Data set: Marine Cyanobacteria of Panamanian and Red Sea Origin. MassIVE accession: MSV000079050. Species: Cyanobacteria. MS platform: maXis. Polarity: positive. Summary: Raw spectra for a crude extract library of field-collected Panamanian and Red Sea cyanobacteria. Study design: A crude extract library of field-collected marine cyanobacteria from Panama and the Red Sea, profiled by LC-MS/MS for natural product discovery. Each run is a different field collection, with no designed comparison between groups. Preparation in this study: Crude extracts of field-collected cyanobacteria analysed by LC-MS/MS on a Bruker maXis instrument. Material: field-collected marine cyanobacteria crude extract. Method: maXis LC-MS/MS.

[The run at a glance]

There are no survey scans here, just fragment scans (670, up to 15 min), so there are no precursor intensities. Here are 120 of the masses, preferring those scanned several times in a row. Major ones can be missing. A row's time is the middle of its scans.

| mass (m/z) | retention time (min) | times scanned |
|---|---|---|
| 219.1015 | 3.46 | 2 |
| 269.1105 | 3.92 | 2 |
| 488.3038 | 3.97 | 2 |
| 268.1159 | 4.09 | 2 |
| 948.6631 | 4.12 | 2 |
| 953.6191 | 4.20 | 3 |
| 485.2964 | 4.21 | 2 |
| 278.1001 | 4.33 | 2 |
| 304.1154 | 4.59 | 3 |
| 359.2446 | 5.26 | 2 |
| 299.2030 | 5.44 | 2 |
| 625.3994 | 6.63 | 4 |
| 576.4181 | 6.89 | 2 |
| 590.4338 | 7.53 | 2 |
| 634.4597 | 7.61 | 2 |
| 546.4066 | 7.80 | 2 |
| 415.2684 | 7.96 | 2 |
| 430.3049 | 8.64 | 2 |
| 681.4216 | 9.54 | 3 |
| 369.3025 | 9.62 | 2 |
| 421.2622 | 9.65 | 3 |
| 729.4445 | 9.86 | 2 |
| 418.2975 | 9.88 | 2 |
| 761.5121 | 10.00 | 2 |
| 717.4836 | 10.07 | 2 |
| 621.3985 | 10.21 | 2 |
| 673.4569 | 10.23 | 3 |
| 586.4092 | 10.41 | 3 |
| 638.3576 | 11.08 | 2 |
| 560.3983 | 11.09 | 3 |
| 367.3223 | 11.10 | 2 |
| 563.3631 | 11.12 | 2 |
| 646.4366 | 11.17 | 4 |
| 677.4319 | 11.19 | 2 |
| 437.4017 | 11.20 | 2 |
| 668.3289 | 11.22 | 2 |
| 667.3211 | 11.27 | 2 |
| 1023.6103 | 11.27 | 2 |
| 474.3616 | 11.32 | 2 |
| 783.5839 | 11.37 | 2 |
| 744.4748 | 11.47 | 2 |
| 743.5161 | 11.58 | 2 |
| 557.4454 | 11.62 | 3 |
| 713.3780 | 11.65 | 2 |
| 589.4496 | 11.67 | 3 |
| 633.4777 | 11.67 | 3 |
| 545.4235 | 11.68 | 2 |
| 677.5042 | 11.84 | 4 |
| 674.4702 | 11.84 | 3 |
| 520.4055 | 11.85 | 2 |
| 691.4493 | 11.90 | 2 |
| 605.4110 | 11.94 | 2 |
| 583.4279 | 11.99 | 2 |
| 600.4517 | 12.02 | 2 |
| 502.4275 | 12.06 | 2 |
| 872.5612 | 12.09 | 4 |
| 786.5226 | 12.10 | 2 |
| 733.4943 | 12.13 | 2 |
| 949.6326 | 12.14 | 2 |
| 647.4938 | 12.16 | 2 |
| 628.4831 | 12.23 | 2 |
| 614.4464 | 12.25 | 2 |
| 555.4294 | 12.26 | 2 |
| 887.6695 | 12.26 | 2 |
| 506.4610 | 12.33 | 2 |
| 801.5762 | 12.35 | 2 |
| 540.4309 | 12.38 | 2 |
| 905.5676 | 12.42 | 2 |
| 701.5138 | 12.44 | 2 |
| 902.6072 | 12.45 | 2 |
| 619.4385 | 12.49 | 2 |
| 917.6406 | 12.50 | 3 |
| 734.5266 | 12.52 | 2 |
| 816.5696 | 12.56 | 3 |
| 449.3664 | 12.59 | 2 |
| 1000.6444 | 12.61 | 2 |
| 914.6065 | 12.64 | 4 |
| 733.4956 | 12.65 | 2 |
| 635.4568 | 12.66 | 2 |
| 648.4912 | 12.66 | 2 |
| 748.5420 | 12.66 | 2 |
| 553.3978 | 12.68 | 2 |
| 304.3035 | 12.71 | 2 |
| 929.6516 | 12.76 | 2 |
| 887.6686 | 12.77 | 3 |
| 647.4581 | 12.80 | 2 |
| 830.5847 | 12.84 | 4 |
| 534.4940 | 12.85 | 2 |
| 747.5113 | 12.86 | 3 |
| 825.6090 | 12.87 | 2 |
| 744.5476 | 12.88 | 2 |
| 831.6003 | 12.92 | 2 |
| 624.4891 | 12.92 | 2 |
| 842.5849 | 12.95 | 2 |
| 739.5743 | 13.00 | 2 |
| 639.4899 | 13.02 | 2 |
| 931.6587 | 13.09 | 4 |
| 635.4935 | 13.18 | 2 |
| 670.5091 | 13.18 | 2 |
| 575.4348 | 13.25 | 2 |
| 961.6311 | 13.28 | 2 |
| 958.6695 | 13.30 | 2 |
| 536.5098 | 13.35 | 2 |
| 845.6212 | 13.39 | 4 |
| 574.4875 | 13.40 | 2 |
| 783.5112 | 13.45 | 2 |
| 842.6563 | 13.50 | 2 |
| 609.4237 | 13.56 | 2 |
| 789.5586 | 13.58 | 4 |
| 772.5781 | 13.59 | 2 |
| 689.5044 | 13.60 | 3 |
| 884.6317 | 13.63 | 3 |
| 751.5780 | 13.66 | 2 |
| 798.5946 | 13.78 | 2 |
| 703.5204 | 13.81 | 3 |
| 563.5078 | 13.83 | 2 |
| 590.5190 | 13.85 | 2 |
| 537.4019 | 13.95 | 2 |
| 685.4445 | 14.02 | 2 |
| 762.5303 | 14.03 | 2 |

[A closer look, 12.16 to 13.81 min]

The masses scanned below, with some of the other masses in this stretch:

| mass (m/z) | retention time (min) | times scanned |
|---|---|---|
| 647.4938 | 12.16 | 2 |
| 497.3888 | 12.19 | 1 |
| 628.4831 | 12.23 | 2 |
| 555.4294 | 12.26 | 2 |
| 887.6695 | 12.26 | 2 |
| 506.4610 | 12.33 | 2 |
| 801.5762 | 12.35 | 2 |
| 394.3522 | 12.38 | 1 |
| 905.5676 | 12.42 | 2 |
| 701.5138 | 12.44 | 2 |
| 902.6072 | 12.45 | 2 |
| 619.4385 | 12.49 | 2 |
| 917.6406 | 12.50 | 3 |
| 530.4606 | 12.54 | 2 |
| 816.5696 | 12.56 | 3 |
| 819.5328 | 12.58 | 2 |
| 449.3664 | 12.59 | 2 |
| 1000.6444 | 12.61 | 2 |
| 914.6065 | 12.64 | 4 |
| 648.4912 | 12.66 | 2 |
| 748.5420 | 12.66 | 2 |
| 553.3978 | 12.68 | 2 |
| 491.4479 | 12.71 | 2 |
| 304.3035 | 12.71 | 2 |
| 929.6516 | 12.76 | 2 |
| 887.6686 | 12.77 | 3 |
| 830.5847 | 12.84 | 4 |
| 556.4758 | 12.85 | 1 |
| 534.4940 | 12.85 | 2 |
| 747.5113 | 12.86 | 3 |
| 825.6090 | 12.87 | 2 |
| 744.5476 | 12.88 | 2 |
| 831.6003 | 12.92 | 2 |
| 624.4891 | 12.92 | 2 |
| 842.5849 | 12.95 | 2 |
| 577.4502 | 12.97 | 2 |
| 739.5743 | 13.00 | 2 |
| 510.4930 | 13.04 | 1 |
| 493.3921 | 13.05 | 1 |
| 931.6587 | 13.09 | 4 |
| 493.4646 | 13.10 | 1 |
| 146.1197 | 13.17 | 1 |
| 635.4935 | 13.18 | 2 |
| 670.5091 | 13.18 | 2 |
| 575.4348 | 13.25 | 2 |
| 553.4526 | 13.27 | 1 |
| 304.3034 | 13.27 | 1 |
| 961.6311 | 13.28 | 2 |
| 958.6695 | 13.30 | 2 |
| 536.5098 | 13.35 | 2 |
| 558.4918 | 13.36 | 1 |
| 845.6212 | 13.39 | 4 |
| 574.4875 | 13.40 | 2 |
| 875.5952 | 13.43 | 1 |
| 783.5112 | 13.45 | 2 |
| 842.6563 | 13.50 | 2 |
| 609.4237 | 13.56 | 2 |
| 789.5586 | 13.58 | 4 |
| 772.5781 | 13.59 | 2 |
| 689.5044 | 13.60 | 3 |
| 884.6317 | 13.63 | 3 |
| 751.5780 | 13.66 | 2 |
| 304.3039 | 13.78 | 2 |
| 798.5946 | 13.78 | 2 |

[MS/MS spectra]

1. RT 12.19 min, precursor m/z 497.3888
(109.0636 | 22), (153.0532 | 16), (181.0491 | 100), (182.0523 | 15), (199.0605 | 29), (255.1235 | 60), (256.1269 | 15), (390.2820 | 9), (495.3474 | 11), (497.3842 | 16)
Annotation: C29H53O6+; most likely C29H52O6 as [M+H]+. No structure assigned. Estimated probability 0.79.

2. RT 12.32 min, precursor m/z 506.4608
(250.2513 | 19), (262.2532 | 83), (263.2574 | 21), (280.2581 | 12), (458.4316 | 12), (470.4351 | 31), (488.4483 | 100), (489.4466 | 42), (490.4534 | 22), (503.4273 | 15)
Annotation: Neutral losses: H2O to 488.4483. Fragments: 488.4483 C32H58NO2+, 470.4351 C32H56NO+, 458.4316 C31H56NO+, 262.2532 C18H32N+, 250.2513 C17H32N+. Tentatively the lipid Cer 32:3;O2 (C32H59NO3, [M+H]+). Estimated probability 0.59.

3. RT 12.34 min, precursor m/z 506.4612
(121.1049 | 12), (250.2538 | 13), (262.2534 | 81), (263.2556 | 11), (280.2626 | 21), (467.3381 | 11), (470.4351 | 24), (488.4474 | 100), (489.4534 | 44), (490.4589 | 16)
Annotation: Neutral losses: H2O to 488.4474. Tentatively the lipid Cer 32:3;O2 (C32H59NO3, [M+H]+). Estimated probability 0.59.

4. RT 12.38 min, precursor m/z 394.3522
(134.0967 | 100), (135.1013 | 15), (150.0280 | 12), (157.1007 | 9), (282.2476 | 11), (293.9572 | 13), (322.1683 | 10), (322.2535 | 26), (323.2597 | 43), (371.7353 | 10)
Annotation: Assigned ions: 322.2535 C23H32N+, 134.0967 C9H12N+. Tentatively DODPA, CC(C)(C)CC(C)(C)c1ccc(Nc2ccc(C(C)(C)CC(C)(C)C)cc2)cc1 (C28H43N, [M+H]+). Estimated probability 0.67.
Structure candidates for C28H43N [M+H]+, most likely first: 0.67 DODPA, CC(C)(C)CC(C)(C)c1ccc(Nc2ccc(C(C)(C)CC(C)(C)C)cc2)cc1; 0.12 CCCCCC(C)(C)c1ccc(Nc2ccc(C(C)(C)CCCCC)cc2)cc1; 0.04 CCC(C)(C)C(C)(C)c1ccc(Nc2ccc(C(C)(C)C(C)(C)CC)cc2)cc1; 0.17 other

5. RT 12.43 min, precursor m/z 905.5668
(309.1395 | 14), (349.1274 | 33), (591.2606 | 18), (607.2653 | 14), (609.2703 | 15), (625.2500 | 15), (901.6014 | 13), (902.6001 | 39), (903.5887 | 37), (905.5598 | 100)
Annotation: Ion formula probably C55H75N4O7+. The selected precursor is its M+2 isotope peak. Estimated probability 0.65.

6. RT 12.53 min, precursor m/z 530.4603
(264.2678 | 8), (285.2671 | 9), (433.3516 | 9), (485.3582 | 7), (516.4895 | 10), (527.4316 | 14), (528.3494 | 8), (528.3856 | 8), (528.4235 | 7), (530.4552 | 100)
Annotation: Ion formula probably C32H61NNaO3+. This ion alone may not settle the call.

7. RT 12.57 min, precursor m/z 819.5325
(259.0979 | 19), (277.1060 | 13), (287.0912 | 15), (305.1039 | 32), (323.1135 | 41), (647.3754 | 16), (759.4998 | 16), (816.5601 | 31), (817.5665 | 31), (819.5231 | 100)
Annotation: C44H76NaO12+; most likely C44H76O12 as [M+Na]+. No structure assigned. Estimated probability 0.76.

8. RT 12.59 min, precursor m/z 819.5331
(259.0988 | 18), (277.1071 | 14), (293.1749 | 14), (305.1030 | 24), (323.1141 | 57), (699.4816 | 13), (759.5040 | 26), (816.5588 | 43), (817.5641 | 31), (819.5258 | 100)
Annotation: C44H76NaO12+; most likely C44H76O12 as [M+Na]+. No structure assigned. Estimated probability 0.77.

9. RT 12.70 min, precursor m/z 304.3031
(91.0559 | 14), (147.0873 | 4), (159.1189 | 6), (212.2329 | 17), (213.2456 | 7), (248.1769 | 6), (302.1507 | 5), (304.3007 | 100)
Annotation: The ion is C21H38N+. This scan alone may not settle the call.

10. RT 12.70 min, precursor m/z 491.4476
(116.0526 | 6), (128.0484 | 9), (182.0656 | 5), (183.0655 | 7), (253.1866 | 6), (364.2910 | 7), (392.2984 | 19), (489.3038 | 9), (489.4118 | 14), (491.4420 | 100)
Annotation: Ion formula probably C32H59O3+. This ion alone may not settle the call.

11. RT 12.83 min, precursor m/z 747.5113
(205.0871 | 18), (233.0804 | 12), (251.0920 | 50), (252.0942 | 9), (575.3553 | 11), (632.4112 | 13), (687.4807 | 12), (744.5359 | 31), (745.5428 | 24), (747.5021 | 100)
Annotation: Assigned ions: 575.3553 C31H52NaO8+, 205.0871 C12H13O3+. Ion formula probably C41H72NaO10+. Estimated probability 0.63.

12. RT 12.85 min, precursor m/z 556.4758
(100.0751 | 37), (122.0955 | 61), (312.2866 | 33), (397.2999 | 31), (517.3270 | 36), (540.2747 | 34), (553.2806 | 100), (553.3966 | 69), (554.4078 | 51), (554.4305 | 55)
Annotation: The ion is C34H63NNaO3+. This ion alone may not settle the call.

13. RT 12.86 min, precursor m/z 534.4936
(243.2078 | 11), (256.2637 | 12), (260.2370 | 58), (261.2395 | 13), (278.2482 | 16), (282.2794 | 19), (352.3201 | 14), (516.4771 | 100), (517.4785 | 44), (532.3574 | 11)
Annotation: Assigned ions: 516.4771 C34H62NO2+, 352.3201 C22H42NO2+, 282.2794 C18H36NO+, 278.2482 C18H32NO+, 260.2370 C18H30N+, 256.2637 C16H34NO+. Tentatively the lipid Cer 34:3;O2 (C34H63NO3, [M+H]+). Estimated probability 0.57.

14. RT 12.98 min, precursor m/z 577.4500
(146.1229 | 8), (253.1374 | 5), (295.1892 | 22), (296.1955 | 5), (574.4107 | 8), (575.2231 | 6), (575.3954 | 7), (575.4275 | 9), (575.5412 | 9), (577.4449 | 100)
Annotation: Ion formula probably C35H61O6+. This scan alone may not settle the call.

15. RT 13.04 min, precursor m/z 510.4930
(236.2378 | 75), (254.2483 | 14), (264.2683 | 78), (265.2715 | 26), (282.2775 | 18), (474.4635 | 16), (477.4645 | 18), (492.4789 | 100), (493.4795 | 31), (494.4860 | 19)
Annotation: Neutral losses: H2O to 492.4789. Tentatively the lipid Cer 32:1;O2 (C32H63NO3, [M+H]+). Estimated probability 0.50.

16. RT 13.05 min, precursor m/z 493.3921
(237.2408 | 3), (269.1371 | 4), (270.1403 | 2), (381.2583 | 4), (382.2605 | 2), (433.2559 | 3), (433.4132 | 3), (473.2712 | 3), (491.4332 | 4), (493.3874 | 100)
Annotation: Ion formula probably C28H54NaO5+. This scan alone may not settle the call.

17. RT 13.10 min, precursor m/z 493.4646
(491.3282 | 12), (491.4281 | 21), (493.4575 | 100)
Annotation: Ion formula probably C32H61O3+. This ion alone may not settle the call.

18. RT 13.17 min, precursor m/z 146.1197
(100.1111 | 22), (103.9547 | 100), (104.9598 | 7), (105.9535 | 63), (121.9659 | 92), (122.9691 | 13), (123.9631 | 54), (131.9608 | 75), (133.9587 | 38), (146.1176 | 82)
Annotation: Likely inorganic or metal-containing ion. Estimated probability 0.80.

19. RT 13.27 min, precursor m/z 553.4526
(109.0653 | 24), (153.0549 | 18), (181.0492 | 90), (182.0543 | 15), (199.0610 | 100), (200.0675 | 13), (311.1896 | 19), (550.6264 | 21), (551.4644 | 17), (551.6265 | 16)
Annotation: Fragment formulas: 199.0610 C9H11O5+, 181.0492 C9H9O4+, 109.0653 C7H9O+. C33H61O6+; most likely C33H60O6 as [M+H]+. No structure assigned. Estimated probability 0.94.
Structure candidates for C33H60O6 [M+H]+, most likely first: 0.18 tris(2-ethylhexyl) cyclohexane-1,2,4-tricarboxylate, CCCCC(CC)COC(=O)C1CCC(C(=O)OCC(CC)CCCC)C(C(=O)OCC(CC)CCCC)C1; 0.13 tris(2-ethylhexyl) cyclohexane-1,2,3-tricarboxylate, CCCCC(CC)COC(=O)C1CCCC(C(=O)OCC(CC)CCCC)C1C(=O)OCC(CC)CCCC; 0.06 trioctyl cyclohexane-1,3,5-tricarboxylate, CCCCCCCCOC(=O)C1CC(C(=O)OCCCCCCCC)CC(C(=O)OCCCCCCCC)C1; 0.04 tris(2-ethylhexyl) cyclohexane-1,3,5-tricarboxylate, CCCCC(CC)COC(=O)C1CC(C(=O)OCC(CC)CCCC)CC(C(=O)OCC(CC)CCCC)C1; 0.03 tris(6-methylheptyl) cyclohexane-1,3,5-tricarboxylate, CC(C)CCCCCOC(=O)C1CC(C(=O)OCCCCCC(C)C)CC(C(=O)OCCCCCC(C)C)C1; 0.56 other

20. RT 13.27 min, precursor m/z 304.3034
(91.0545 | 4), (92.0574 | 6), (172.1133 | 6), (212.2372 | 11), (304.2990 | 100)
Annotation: Ion formula probably C21H38N+. This scan alone may not settle the call. Estimated probability 0.81.

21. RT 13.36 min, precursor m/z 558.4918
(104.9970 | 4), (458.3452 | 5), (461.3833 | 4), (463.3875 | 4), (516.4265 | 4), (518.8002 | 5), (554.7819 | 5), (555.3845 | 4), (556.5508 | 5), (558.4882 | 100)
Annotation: The ion is C34H65NNaO3+. This ion alone may not settle the call.

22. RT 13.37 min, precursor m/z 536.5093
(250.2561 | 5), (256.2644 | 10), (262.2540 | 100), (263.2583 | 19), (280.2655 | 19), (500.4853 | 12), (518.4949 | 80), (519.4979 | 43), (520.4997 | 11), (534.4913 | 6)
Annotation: Neutral losses: H2O to 518.4949, 2 H2O to 500.4853. Tentatively the lipid Cer 34:2;O2 (C34H65NO3, [M+H]+). Estimated probability 0.51.

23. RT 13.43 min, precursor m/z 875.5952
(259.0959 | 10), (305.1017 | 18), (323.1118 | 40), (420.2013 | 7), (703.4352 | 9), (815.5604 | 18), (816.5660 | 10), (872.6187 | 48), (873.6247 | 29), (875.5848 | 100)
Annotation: Ion formula probably C48H84NaO12+. Estimated probability 0.57.

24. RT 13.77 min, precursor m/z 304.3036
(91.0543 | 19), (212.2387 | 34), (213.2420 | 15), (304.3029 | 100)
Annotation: Ion formula probably C21H38N+. Estimated probability 0.79.

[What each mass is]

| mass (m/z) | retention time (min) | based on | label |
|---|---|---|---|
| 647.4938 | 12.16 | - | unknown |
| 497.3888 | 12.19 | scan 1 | probably C29H52O6 [M+H]+ |
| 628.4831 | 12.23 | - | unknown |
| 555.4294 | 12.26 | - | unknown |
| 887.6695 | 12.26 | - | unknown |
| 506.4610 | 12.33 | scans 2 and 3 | tentatively Cer 32:3;O2, C32H59NO3 [M+H]+ |
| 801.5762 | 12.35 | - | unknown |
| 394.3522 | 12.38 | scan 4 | tentatively DODPA, C28H43N [M+H]+, usually a lab contaminant |
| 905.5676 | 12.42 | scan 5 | perhaps an isotope peak of C55H75N4O7+ |
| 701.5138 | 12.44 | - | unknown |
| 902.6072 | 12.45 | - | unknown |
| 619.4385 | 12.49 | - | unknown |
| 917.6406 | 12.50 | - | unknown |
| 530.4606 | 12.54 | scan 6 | tentatively C32H61NNaO3+ |
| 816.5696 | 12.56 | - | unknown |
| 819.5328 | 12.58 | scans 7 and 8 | probably C44H76O12 [M+Na]+ |
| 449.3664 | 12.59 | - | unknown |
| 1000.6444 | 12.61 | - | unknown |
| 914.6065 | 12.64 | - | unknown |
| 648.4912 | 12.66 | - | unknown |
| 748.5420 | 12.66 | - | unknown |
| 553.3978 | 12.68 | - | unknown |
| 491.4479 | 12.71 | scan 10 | tentatively C32H59O3+ |
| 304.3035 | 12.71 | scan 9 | probably C21H38N+ |
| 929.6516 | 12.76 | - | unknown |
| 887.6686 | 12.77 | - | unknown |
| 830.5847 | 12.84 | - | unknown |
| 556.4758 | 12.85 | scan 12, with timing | probably [M+Na]+ of the molecule that gives 534.4940 (tentatively Cer 34:3;O2) |
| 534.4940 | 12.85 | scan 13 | tentatively Cer 34:3;O2, C34H63NO3 [M+H]+ |
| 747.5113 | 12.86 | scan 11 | tentatively C41H72NaO10+ |
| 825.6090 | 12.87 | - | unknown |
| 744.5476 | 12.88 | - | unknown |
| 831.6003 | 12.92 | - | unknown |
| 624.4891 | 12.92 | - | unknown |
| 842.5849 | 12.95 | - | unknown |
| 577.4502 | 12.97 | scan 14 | tentatively C35H61O6+ |
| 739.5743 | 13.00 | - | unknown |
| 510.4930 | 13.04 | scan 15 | tentatively Cer 32:1;O2, C32H63NO3 [M+H]+ |
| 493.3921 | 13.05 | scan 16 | tentatively C28H54NaO5+ |
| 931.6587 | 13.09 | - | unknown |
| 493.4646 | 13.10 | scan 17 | tentatively C32H61O3+ |
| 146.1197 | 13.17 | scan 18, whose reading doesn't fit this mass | unknown |
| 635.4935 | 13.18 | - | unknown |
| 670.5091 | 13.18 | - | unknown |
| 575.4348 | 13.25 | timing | probably [M+Na]+ of the molecule that gives 553.4526 (C33H60O6) |
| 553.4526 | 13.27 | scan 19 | probably C33H60O6 [M+H]+ |
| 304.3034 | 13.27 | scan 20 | tentatively C21H38N+ |
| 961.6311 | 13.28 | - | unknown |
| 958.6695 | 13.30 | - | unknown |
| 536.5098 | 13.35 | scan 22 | tentatively Cer 34:2;O2, C34H65NO3 [M+H]+ |
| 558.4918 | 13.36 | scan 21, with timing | probably [M+Na]+ of the molecule that gives 536.5098 (tentatively Cer 34:2;O2) |
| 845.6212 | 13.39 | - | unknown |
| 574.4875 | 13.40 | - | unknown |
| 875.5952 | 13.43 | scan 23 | tentatively C48H84NaO12+ |
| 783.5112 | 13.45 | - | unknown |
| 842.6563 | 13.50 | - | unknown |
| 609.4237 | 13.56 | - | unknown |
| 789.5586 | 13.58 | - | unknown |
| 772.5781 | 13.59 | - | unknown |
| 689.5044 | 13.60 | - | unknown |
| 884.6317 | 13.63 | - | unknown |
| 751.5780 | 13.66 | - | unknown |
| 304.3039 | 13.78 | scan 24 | tentatively C21H38N+ |
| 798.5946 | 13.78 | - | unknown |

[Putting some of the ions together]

- At 12.85 min, 2 masses probably come from one molecule, tentatively Cer 34:3;O2 (C34H63NO3): 534.4940 [M+H]+ and 556.4758 [M+Na]+.
- At 13.27 min, 2 masses probably come from one molecule, C33H60O6: 553.4526 [M+H]+ and 575.4348 [M+Na]+.
- At 13.35 min, 2 masses probably come from one molecule, tentatively Cer 34:2;O2 (C34H65NO3): 536.5098 [M+H]+ and 558.4918 [M+Na]+.